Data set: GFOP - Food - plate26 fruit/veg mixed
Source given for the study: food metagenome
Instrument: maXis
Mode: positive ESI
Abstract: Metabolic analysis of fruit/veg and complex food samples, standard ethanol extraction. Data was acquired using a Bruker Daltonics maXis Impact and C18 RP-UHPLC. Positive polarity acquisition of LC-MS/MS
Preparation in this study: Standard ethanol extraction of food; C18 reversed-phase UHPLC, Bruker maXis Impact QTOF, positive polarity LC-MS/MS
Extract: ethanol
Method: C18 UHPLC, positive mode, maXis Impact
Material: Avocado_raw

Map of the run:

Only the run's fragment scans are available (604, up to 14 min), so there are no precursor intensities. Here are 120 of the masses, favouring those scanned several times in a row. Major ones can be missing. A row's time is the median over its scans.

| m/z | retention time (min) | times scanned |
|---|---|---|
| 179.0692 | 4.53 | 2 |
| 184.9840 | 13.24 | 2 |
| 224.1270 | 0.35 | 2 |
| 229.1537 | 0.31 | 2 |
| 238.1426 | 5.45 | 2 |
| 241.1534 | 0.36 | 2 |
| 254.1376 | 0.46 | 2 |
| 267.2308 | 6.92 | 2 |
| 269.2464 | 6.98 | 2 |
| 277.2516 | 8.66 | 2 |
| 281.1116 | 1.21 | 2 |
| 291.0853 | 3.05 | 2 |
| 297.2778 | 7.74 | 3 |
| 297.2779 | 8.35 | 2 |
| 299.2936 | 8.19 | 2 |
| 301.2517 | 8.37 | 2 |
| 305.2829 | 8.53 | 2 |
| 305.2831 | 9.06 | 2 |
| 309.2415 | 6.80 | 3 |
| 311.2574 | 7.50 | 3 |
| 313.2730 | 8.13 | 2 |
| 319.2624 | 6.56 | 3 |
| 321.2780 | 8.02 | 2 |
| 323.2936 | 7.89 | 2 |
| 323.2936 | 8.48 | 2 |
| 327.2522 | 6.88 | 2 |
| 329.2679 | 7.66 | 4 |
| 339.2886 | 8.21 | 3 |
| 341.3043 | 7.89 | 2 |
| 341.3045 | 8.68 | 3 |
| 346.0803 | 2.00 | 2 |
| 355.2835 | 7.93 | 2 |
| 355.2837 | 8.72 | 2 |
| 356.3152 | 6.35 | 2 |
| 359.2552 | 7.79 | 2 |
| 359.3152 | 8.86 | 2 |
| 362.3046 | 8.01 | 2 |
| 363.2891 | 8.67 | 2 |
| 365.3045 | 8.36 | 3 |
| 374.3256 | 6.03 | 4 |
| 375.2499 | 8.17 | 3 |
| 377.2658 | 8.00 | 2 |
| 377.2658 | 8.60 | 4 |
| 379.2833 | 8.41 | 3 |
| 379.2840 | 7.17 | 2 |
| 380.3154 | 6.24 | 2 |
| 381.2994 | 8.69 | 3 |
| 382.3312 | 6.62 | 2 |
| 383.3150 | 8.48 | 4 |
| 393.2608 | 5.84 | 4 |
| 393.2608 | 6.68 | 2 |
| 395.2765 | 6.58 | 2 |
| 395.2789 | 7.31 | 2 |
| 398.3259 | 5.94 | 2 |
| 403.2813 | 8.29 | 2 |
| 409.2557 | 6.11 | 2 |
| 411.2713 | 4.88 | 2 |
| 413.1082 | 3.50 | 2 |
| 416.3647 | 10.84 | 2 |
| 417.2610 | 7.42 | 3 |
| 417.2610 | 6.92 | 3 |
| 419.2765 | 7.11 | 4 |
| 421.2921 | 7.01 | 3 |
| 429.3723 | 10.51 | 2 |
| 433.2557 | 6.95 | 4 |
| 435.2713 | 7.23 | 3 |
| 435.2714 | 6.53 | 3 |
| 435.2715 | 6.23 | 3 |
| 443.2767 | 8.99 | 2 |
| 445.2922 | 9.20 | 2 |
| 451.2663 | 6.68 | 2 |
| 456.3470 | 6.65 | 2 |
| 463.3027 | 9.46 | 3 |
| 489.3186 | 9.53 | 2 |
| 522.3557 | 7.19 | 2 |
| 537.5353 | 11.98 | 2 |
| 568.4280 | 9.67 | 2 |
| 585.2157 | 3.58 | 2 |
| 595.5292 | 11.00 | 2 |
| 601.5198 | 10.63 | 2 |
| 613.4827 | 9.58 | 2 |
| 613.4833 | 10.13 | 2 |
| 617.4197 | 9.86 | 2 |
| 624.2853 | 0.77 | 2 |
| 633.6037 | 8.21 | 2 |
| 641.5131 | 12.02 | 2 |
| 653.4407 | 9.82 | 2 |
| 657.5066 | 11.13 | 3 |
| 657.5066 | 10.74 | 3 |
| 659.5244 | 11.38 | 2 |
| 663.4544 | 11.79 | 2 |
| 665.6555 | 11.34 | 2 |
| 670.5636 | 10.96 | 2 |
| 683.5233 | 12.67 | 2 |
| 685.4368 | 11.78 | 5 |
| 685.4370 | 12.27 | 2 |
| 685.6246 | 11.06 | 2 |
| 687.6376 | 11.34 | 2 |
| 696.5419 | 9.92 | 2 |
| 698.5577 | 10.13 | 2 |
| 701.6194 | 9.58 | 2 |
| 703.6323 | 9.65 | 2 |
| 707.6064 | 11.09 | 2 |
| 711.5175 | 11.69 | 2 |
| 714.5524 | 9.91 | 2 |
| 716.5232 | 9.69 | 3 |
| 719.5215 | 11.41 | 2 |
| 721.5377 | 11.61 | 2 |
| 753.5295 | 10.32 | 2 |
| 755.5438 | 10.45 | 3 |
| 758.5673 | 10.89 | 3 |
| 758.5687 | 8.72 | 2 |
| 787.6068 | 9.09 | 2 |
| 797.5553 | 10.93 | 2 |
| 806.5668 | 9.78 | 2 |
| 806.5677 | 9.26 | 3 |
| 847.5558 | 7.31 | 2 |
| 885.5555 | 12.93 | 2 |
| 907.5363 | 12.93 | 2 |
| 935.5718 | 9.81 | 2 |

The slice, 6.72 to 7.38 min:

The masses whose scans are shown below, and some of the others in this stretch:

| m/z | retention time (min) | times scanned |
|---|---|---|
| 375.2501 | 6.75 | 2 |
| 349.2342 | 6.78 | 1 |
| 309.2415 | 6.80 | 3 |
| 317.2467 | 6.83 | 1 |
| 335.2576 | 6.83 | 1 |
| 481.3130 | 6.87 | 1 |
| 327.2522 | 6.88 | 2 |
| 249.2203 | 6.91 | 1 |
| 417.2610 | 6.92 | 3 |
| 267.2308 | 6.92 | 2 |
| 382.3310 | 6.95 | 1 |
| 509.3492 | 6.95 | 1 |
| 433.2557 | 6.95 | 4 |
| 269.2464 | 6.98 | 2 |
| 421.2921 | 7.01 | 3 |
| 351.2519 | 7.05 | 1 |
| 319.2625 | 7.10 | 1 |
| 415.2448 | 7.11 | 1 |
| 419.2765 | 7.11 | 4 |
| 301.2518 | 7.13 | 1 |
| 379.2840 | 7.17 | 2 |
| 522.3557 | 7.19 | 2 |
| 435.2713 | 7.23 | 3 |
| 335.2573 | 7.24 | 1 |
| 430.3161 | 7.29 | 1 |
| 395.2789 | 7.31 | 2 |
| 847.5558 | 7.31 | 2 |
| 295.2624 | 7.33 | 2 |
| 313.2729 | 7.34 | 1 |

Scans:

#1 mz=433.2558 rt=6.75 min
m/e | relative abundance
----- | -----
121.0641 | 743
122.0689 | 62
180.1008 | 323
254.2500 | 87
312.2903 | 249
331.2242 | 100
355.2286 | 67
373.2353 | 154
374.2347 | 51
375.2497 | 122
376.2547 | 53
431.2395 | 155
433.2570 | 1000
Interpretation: Ion C23H38NaO6+, likely [M+Na]+ of C23H38O6; structure open. A better scan would help confirm this. Confidence 0.87.
Peaks: 121.0641 C8H9O+ | 433.2570 C23H38NaO6+ precursor

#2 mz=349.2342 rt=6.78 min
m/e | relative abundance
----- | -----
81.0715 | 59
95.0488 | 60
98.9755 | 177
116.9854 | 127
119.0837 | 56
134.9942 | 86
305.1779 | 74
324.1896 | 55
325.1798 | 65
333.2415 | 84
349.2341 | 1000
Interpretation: Ion formula C19H34NaO4+; adduct and structure open. This ion alone may not settle the call.

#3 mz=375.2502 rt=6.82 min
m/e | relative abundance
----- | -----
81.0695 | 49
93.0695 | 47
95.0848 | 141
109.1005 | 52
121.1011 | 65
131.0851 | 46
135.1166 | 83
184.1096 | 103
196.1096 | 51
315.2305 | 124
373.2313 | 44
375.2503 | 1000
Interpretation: Likely the lipid MG 18:3 (C21H36O4, [M+Na]+). This ion alone may not settle the call. Confidence 0.77.
Peaks: 81.0695 C6H9+ | 93.0695 C7H9+ | 95.0848 C7H11+ | 109.1005 C8H13+ | 121.1011 C9H13+ | 131.0851 C10H11+ | 135.1166 C10H15+ | 196.1096 C11H16O3+• | 315.2305 C21H31O2+ | 375.2503 C21H36NaO4+ precursor

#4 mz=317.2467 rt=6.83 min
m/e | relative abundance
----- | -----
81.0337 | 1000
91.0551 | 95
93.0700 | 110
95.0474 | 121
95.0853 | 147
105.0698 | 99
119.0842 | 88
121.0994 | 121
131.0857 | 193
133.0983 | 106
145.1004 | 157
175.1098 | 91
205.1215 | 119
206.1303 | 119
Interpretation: Ion formula C21H33O2+; adduct and structure open. This ion alone may not settle the call. Confidence 0.97.
Peaks: 81.0337 C5H5O+ | 93.0700 C7H9+ | 95.0474 C6H7O+ | 95.0853 C7H11+ | 105.0698 C8H9+ | 119.0842 C9H11+ | 121.0994 C9H13+ | 131.0857 C10H11+ | 145.1004 C11H13+ | 175.1098 C12H15O+ | 205.1215 C13H17O2+ | 206.1303 C13H18O2+•

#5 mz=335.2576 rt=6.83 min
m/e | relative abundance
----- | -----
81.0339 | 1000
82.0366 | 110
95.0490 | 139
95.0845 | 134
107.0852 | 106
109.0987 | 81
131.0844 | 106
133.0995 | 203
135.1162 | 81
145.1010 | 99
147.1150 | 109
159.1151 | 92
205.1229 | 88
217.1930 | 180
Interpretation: Ion formula C21H35O3+; adduct and structure open. Confidence 0.99.
Peaks: 81.0339 C5H5O+ | 95.0490 C6H7O+ | 95.0845 C7H11+ | 107.0852 C8H11+ | 131.0844 C10H11+ | 133.0995 C10H13+ | 135.1162 C10H15+ | 145.1010 C11H13+ | 147.1150 C11H15+ | 159.1151 C12H15+ | 217.1930 C16H25+

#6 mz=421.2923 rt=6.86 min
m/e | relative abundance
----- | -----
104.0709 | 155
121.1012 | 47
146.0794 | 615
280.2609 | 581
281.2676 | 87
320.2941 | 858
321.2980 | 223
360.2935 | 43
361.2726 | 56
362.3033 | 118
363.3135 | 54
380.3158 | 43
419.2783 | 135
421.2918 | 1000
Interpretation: Best ion formula, uncertain: C25H41O5+. A better scan would help confirm this. Some main peaks are unassigned, so the spectrum may be mixed.

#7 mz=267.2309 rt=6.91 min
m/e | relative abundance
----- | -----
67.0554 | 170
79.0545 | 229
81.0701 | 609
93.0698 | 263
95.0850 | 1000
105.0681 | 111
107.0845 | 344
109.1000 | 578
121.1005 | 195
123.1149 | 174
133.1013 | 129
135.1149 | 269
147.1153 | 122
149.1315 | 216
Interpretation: Ion formula C17H31O2+; adduct and structure open. Confidence 0.99.
Peaks: 79.0545 C6H7+ | 81.0701 C6H9+ | 93.0698 C7H9+ | 95.0850 C7H11+ | 105.0681 C8H9+ | 107.0845 C8H11+ | 109.1000 C8H13+ | 121.1005 C9H13+ | 133.1013 C10H13+ | 135.1149 C10H15+ | 149.1315 C11H17+

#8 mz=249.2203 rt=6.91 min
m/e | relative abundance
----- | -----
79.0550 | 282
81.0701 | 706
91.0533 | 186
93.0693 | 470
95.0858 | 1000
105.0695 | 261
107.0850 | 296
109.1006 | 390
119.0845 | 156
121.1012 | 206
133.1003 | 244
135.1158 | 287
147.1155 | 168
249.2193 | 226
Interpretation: Ion formula C17H29O+; adduct and structure open. Confidence 1.00.
Peaks: 81.0701 C6H9+ | 91.0533 C7H7+ | 93.0693 C7H9+ | 95.0858 C7H11+ | 105.0695 C8H9+ | 107.0850 C8H11+ | 109.1006 C8H13+ | 119.0845 C9H11+ | 121.1012 C9H13+ | 133.1003 C10H13+ | 135.1158 C10H15+ | 147.1155 C11H15+ | 249.2193 C17H29O+ precursor

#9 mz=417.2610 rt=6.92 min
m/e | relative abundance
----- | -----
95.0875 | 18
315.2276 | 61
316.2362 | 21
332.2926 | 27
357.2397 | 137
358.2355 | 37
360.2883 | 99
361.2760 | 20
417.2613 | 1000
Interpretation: Ion C23H38NaO5+, likely [M+Na]+ of C23H38O5; structure open. A better scan would help confirm this. Confidence 0.90.
Peaks: 315.2276 C19H32NaO2+ | 417.2613 C23H38NaO5+ precursor

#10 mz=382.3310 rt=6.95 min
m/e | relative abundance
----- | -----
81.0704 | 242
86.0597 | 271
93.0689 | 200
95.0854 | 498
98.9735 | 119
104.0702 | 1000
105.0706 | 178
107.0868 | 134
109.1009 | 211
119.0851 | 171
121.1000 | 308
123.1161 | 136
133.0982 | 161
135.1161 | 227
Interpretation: Tentatively the lipid FA 20:1 amide of alanine (C23H43NO3, [M+H]+). Confidence 0.56.
Peaks: 81.0704 C6H9+ | 86.0597 C4H8NO+ | 93.0689 C7H9+ | 95.0854 C7H11+ | 104.0702 C4H10NO2+ | 109.1009 C8H13+ | 119.0851 C9H11+ | 121.1000 C9H13+ | 123.1161 C9H15+ | 135.1161 C10H15+

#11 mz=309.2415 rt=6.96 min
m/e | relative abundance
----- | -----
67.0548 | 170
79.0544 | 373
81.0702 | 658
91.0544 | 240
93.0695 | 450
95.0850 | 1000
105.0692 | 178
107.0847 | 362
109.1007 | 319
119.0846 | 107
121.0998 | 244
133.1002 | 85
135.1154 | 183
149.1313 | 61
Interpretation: Ion formula C19H33O3+; adduct and structure open. Confidence 1.00.
Peaks: 67.0548 C5H7+ | 79.0544 C6H7+ | 81.0702 C6H9+ | 91.0544 C7H7+ | 93.0695 C7H9+ | 95.0850 C7H11+ | 105.0692 C8H9+ | 107.0847 C8H11+ | 109.1007 C8H13+ | 119.0846 C9H11+ | 121.0998 C9H13+ | 133.1002 C10H13+ | 135.1154 C10H15+ | 149.1313 C11H17+
Candidates for C19H34O4 [M+H-H2O]+, with the chance of each: Avocadyne Acetate, C#CCCCCCCCCCCCC(O)CC(O)COC(C)=O: 0.11 | not listed: 0.89

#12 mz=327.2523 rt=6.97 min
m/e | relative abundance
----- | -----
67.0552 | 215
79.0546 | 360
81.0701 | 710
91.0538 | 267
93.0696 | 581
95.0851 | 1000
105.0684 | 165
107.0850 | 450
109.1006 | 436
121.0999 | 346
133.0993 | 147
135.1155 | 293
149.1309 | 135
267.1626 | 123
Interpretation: Ion C19H35O4+, likely [M+H]+ of C19H34O4; structure open. Confidence 0.81. Class: Fatty Acyls.
Peaks: 79.0546 C6H7+ | 81.0701 C6H9+ | 91.0538 C7H7+ | 93.0696 C7H9+ | 95.0851 C7H11+ | 105.0684 C8H9+ | 107.0850 C8H11+ | 109.1006 C8H13+ | 121.0999 C9H13+ | 133.0993 C10H13+ | 135.1155 C10H15+ | 149.1309 C11H17+

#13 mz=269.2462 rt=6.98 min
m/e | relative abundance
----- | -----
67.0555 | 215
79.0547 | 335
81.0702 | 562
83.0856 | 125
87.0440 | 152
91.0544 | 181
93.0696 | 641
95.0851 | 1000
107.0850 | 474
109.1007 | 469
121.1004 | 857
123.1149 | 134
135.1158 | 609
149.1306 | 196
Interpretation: Ion formula C17H33O2+; adduct and structure open. Confidence 1.00.
Peaks: 79.0547 C6H7+ | 81.0702 C6H9+ | 83.0856 C6H11+ | 87.0440 C4H7O2+ | 91.0544 C7H7+ | 93.0696 C7H9+ | 95.0851 C7H11+ | 107.0850 C8H11+ | 109.1007 C8H13+ | 121.1004 C9H13+ | 123.1149 C9H15+ | 135.1158 C10H15+

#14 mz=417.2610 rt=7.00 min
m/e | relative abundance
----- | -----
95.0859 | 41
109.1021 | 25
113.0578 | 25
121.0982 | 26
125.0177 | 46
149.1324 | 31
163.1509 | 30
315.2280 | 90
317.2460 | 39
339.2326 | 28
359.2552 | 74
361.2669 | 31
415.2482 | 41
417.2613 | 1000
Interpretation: Ion C23H38NaO5+, likely [M+Na]+ of C23H38O5; structure open. A better scan would help confirm this. Confidence 0.88.
Peaks: 95.0859 C7H11+ | 149.1324 C11H17+ | 317.2460 C21H33O2+ | 361.2669 C21H38NaO3+ (C2O2 lost) | 417.2613 C23H38NaO5+ precursor

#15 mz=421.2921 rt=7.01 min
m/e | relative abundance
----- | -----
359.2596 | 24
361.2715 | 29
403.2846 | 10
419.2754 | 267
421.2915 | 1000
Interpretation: Best ion formula, uncertain: C25H41O5+.

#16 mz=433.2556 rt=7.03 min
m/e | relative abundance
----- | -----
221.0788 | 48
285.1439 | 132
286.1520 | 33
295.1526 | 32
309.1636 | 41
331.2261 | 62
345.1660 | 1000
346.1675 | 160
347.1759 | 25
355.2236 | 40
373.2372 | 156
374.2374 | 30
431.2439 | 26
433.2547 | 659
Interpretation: Ion C23H38NaO6+, likely [M+Na]+ of C23H38O6; structure open. A better scan would help confirm this. Confidence 0.85.
Peaks: 221.0788 C12H13O4+ | 285.1439 C16H22NaO3+ | 309.1636 C15H26NaO5+ | 331.2261 C21H31O3+ | 345.1660 C18H26NaO5+ (C5H12O lost) | 373.2372 C23H33O4+ | 433.2547 C23H38NaO6+ precursor

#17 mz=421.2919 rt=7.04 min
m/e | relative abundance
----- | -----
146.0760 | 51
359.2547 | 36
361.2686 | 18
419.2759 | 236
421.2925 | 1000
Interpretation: Best ion formula, uncertain: C25H41O5+. A better scan would help confirm this.

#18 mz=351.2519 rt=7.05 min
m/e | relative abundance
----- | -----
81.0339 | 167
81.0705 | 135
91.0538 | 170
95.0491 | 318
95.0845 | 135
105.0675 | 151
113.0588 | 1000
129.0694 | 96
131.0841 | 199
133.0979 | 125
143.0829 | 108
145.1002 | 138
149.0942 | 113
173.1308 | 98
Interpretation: Ion C21H35O4+, likely [M+H]+ of C21H34O4; structure open. Confidence 0.71.
Peaks: 81.0339 C5H5O+ | 81.0705 C6H9+ | 91.0538 C7H7+ | 95.0491 C6H7O+ | 95.0845 C7H11+ | 113.0588 C6H9O2+ | 129.0694 C10H9+ | 131.0841 C10H11+ | 145.1002 C11H13+ | 149.0942 C10H13O+ | 173.1308 C13H17+

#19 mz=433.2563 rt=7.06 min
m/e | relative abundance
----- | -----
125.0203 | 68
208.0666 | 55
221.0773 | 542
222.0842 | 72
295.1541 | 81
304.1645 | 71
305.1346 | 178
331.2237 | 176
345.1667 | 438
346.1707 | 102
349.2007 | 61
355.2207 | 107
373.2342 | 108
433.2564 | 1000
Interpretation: Ion C23H38NaO6+, likely [M+Na]+ of C23H38O6; structure open. Confidence 0.87.
Peaks: 125.0203 C4H6NaO3+ | 221.0773 C10H14NaO4+ | 295.1541 C16H23O5+ | 304.1645 C16H25NaO4+• | 305.1346 C15H22NaO5+ | 345.1667 C18H26NaO5+ (C5H12O lost) | 349.2007 C20H29O5+ | 355.2207 C21H32NaO3+ (C2H6O3 lost) | 433.2564 C23H38NaO6+ precursor

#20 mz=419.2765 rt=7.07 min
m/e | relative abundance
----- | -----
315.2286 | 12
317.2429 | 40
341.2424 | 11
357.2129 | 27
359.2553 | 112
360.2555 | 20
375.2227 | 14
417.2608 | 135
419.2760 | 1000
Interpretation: Ion C23H40NaO5+, likely [M+Na]+ of C23H40O5; structure open.

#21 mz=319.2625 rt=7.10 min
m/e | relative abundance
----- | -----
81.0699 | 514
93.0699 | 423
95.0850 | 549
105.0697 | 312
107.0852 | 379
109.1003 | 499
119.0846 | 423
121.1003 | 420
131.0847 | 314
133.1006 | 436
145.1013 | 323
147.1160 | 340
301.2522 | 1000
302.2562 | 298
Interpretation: Ion formula C21H35O2+; adduct and structure open. Confidence 1.00.
Peaks: 81.0699 C6H9+ | 93.0699 C7H9+ | 95.0850 C7H11+ | 105.0697 C8H9+ | 107.0852 C8H11+ | 109.1003 C8H13+ | 119.0846 C9H11+ | 121.1003 C9H13+ | 131.0847 C10H11+ | 133.1006 C10H13+ | 145.1013 C11H13+ | 147.1160 C11H15+ | 301.2522 C21H33O+ (H2O lost)

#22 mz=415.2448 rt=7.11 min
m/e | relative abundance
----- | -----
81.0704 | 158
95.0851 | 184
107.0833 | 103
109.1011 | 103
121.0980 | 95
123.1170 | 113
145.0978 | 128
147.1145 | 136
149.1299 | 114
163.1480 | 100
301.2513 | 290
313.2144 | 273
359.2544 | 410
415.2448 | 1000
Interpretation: Best ion formula, uncertain: C23H36NaO5+. This ion alone may not settle the call. Confidence 0.85.
Peaks: 81.0704 C6H9+ | 95.0851 C7H11+ | 109.1011 C8H13+ | 123.1170 C9H15+ | 163.1480 C12H19+ | 301.2513 C21H33O+ | 313.2144 C21H29O2+ | 415.2448 C23H36NaO5+ precursor

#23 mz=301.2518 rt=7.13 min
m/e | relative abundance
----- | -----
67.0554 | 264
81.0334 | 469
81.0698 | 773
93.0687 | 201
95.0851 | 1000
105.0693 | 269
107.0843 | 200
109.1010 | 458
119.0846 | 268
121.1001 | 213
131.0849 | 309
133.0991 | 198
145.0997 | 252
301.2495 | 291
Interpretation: Ion formula C21H33O+; adduct and structure open. Confidence 0.99.
Peaks: 81.0334 C5H5O+ | 81.0698 C6H9+ | 93.0687 C7H9+ | 95.0851 C7H11+ | 105.0693 C8H9+ | 107.0843 C8H11+ | 109.1010 C8H13+ | 119.0846 C9H11+ | 121.1001 C9H13+ | 131.0849 C10H11+ | 145.0997 C11H13+ | 301.2495 C21H33O+ precursor

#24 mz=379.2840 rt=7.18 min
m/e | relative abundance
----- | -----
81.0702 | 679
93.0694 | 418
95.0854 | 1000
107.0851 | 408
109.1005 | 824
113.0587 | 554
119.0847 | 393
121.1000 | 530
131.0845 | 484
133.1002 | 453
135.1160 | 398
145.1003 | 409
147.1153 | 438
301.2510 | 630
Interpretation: Ion C23H39O4+, likely [M+H]+ of C23H38O4; structure open. Confidence 0.82.
Peaks: 81.0702 C6H9+ | 93.0694 C7H9+ | 95.0854 C7H11+ | 107.0851 C8H11+ | 109.1005 C8H13+ | 113.0587 C6H9O2+ | 119.0847 C9H11+ | 121.1000 C9H13+ | 131.0845 C10H11+ | 133.1002 C10H13+ | 135.1160 C10H15+ | 145.1003 C11H13+ | 147.1153 C11H15+ | 301.2510 C21H33O+ (C2H6O3 lost)
Candidates for C23H38O4 [M+H]+, with the chance of each: Persenone A, CCCCCC=CCC=CCCCCCC=CC(=O)CC(O)COC(C)=O: 0.12 | not listed: 0.88

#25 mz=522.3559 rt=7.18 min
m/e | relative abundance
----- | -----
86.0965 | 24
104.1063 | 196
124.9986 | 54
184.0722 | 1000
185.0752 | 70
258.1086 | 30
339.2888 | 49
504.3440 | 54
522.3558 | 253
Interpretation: LPC 18:1, C26H52NO7P, [M+H]+; lysophosphatidylcholine by its class-specific fragments. Double-bond position and branching are not determined.
Peaks: 104.1063 C5H14NO+ | 124.9986 C2H6O4P+ | 184.0722 C5H15NO4P+ | 339.2888 C21H39O3+ | 504.3440 C26H51NO6P+ (H2O lost) | 522.3558 C26H53NO7P+ precursor

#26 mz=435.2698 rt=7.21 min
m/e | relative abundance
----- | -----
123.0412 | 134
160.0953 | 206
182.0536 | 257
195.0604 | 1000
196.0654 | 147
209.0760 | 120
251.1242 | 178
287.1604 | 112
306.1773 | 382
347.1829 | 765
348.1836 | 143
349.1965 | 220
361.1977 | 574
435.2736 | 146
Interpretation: Best ion formula, uncertain: C23H40NaO6+. A better scan would help confirm this. Confidence 0.72.
Peaks: 123.0412 C5H8NaO2+ | 195.0604 C8H12NaO4+ | 209.0760 C9H14NaO4+ | 251.1242 C12H20NaO4+ | 287.1604 C16H24NaO3+ | 347.1829 C18H28NaO5+ (C5H12O lost) | 361.1977 C19H30NaO5+ (C4H10O lost) | 435.2736 C23H40NaO6+ precursor

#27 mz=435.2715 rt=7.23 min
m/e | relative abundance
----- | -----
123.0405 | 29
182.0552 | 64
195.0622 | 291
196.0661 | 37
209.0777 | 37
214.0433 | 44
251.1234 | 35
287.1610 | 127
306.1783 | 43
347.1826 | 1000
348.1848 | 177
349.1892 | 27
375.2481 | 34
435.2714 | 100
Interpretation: Ion C23H40NaO6+, likely [M+Na]+ of C23H40O6; structure open. Confidence 0.73.
Peaks: 195.0622 C8H12NaO4+ | 287.1610 C16H24NaO3+ | 347.1826 C18H28NaO5+ (C5H12O lost) | 435.2714 C23H40NaO6+ precursor

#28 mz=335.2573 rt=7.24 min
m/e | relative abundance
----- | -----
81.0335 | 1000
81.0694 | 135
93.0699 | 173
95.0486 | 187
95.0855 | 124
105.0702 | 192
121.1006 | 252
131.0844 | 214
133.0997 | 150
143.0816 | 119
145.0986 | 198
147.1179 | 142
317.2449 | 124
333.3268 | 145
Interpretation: Ion formula C21H35O3+; adduct and structure open. Confidence 0.99.
Peaks: 81.0335 C5H5O+ | 81.0694 C6H9+ | 93.0699 C7H9+ | 95.0486 C6H7O+ | 95.0855 C7H11+ | 105.0702 C8H9+ | 121.1006 C9H13+ | 131.0844 C10H11+ | 133.0997 C10H13+ | 317.2449 C21H33O2+ (H2O lost)

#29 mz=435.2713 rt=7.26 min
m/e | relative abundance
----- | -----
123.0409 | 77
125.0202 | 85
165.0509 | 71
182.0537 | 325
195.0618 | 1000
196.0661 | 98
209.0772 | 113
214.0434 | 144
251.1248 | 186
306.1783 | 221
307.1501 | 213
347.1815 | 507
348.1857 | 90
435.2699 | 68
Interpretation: Ion C23H40NaO6+, likely [M+Na]+ of C23H40O6; structure open. Confidence 0.72.
Peaks: 123.0409 C5H8NaO2+ | 125.0202 C4H6NaO3+ | 165.0509 C7H10NaO3+ | 195.0618 C8H12NaO4+ | 209.0772 C9H14NaO4+ | 307.1501 C15H24NaO5+ | 347.1815 C18H28NaO5+ (C5H12O lost) | 435.2699 C23H40NaO6+ precursor

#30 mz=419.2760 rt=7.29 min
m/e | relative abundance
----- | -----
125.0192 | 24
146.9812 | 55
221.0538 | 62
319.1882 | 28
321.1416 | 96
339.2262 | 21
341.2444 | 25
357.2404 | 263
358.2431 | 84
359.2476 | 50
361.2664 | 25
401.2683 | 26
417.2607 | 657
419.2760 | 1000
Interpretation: Best ion formula, uncertain: C23H40NaO5+. A better scan would help confirm this.

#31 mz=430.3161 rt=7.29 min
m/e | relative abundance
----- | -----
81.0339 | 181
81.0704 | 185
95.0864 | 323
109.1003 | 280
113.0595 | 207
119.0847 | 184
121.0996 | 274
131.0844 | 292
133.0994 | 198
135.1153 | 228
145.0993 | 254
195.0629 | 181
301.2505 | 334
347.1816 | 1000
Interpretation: Elutes with scan 27, and the two masses fit one molecule, C23H40O6, as [M+Na]+ there and [M+NH4]+ here. So this ion is probably C23H44NO6+.
Peaks: 81.0339 C5H5O+ | 81.0704 C6H9+ | 109.1003 C8H13+ | 113.0595 C6H9O2+ | 119.0847 C9H11+ | 121.0996 C9H13+ | 131.0844 C10H11+ | 133.0994 C10H13+ | 135.1153 C10H15+ | 145.0993 C11H13+ | 195.0629 C10H11O4+ | 301.2505 C21H33O+

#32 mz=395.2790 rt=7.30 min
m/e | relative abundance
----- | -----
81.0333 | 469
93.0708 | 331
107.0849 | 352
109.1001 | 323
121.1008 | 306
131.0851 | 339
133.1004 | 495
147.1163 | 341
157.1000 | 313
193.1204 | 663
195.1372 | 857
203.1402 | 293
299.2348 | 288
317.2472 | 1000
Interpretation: Best ion formula, uncertain: C23H39O5+. Confidence 0.78.
Peaks: 81.0333 C5H5O+ | 107.0849 C8H11+ | 109.1001 C8H13+ | 121.1008 C9H13+ | 131.0851 C10H11+ | 133.1004 C10H13+ | 147.1163 C11H15+ | 157.1000 C12H13+ | 193.1204 C12H17O2+ | 195.1372 C12H19O2+ | 299.2348 C21H31O+ | 317.2472 C21H33O2+ (C2H6O3 lost)

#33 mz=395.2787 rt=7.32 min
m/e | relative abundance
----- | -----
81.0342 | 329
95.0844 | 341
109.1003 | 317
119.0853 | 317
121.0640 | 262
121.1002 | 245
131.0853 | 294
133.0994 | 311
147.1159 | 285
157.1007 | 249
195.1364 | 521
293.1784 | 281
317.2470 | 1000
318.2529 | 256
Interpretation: Ion C23H39O5+, likely [M+H]+ of C23H38O5; structure open. Confidence 0.73.
Peaks: 95.0844 C7H11+ | 109.1003 C8H13+ | 119.0853 C9H11+ | 121.0640 C8H9O+ | 121.1002 C9H13+ | 131.0853 C10H11+ | 133.0994 C10H13+ | 147.1159 C11H15+ | 157.1007 C12H13+ | 195.1364 C12H19O2+ | 317.2470 C21H33O2+ (C2H6O3 lost)

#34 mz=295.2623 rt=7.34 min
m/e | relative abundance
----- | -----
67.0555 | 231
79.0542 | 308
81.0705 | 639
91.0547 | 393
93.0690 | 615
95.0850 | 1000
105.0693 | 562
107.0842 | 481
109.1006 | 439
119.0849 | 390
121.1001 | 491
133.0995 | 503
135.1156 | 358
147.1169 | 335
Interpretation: Ion formula C19H35O2+; adduct and structure open. Confidence 0.99.
Peaks: 79.0542 C6H7+ | 81.0705 C6H9+ | 91.0547 C7H7+ | 93.0690 C7H9+ | 95.0850 C7H11+ | 105.0693 C8H9+ | 107.0842 C8H11+ | 109.1006 C8H13+ | 119.0849 C9H11+ | 121.1001 C9H13+ | 133.0995 C10H13+ | 135.1156 C10H15+ | 147.1169 C11H15+

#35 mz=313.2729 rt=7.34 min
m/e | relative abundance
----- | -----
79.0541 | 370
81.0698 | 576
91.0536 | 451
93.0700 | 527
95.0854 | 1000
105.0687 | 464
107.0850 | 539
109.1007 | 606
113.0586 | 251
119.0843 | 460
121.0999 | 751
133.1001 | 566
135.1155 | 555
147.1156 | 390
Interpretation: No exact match. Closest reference: 11-deoxy Prostaglandin F1-beta, CCCCCC(O)C=CC1CCC(O)C1CCCCCCC(=O)O ([M+H]+ 341.2686), shifted by -27.9949 (-CO). So [M+H]+ of C19H36O3. The scaffold is a hypothesis.
Peaks: 79.0541 C6H7+ | 81.0698 C6H9+ | 91.0536 C7H7+ | 93.0700 C7H9+ | 95.0854 C7H11+ | 105.0687 C8H9+ | 107.0850 C8H11+ | 109.1007 C8H13+ | 119.0843 C9H11+ | 121.0999 C9H13+ | 133.1001 C10H13+ | 135.1155 C10H15+ | 147.1156 C11H15+

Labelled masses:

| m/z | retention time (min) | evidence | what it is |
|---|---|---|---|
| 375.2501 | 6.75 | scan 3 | likely MG 18:3, C21H36O4 [M+Na]+ |
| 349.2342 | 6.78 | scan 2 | probably C19H34NaO4+ |
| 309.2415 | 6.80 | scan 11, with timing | probably [M+H-H2O]+ of the molecule that gives 327.2522 (C19H34O4) |
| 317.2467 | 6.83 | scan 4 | probably C21H33O2+ |
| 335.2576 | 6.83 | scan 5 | C21H35O3+ |
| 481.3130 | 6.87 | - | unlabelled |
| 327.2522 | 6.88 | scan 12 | probably C19H34O4 [M+H]+ |
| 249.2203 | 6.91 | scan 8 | C17H29O+ |
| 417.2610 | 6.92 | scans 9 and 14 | probably C23H38O5 [M+Na]+ |
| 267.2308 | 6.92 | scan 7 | C17H31O2+ |
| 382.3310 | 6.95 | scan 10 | tentatively FA 20:1 amide of alanine, C23H43NO3 [M+H]+ |
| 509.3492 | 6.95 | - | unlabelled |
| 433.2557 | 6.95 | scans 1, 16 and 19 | probably C23H38O6 [M+Na]+ |
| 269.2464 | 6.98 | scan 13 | C17H33O2+ |
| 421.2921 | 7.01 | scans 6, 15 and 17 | tentatively C25H41O5+ (the spectrum may be mixed) |
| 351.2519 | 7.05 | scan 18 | probably C21H34O4 [M+H]+ |
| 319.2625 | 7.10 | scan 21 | C21H35O2+ |
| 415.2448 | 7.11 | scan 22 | tentatively C23H36NaO5+ |
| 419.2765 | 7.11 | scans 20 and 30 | probably C23H40O5 [M+Na]+ |
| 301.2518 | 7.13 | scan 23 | C21H33O+ |
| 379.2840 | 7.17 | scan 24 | probably C23H38O4 [M+H]+ |
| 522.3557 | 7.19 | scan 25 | LPC 18:1, C26H52NO7P [M+H]+ |
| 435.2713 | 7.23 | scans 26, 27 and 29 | probably C23H40O6 [M+Na]+ |
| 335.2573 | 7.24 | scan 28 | C21H35O3+ |
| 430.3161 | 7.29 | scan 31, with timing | probably [M+NH4]+ of the molecule that gives 435.2713 (C23H40O6) |
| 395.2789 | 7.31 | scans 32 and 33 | probably C23H38O5 [M+H]+ |
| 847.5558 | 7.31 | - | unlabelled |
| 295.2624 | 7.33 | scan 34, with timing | probably [M+H-H2O]+ of the molecule that gives 313.2729 (C19H36O3) |
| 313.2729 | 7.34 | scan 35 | probably C19H36O3 [M+H]+ |

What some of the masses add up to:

- At 6.88 min, 2 masses probably come from one molecule, C19H34O4: 327.2522 [M+H]+ and 309.2415 [M+H-H2O]+.
- At 7.23 min, 2 masses probably come from one molecule, C23H40O6: 435.2713 [M+Na]+ and 430.3161 [M+NH4]+.
- At 7.34 min, 2 masses probably come from one molecule, C19H36O3: 313.2729 [M+H]+ and 295.2624 [M+H-H2O]+.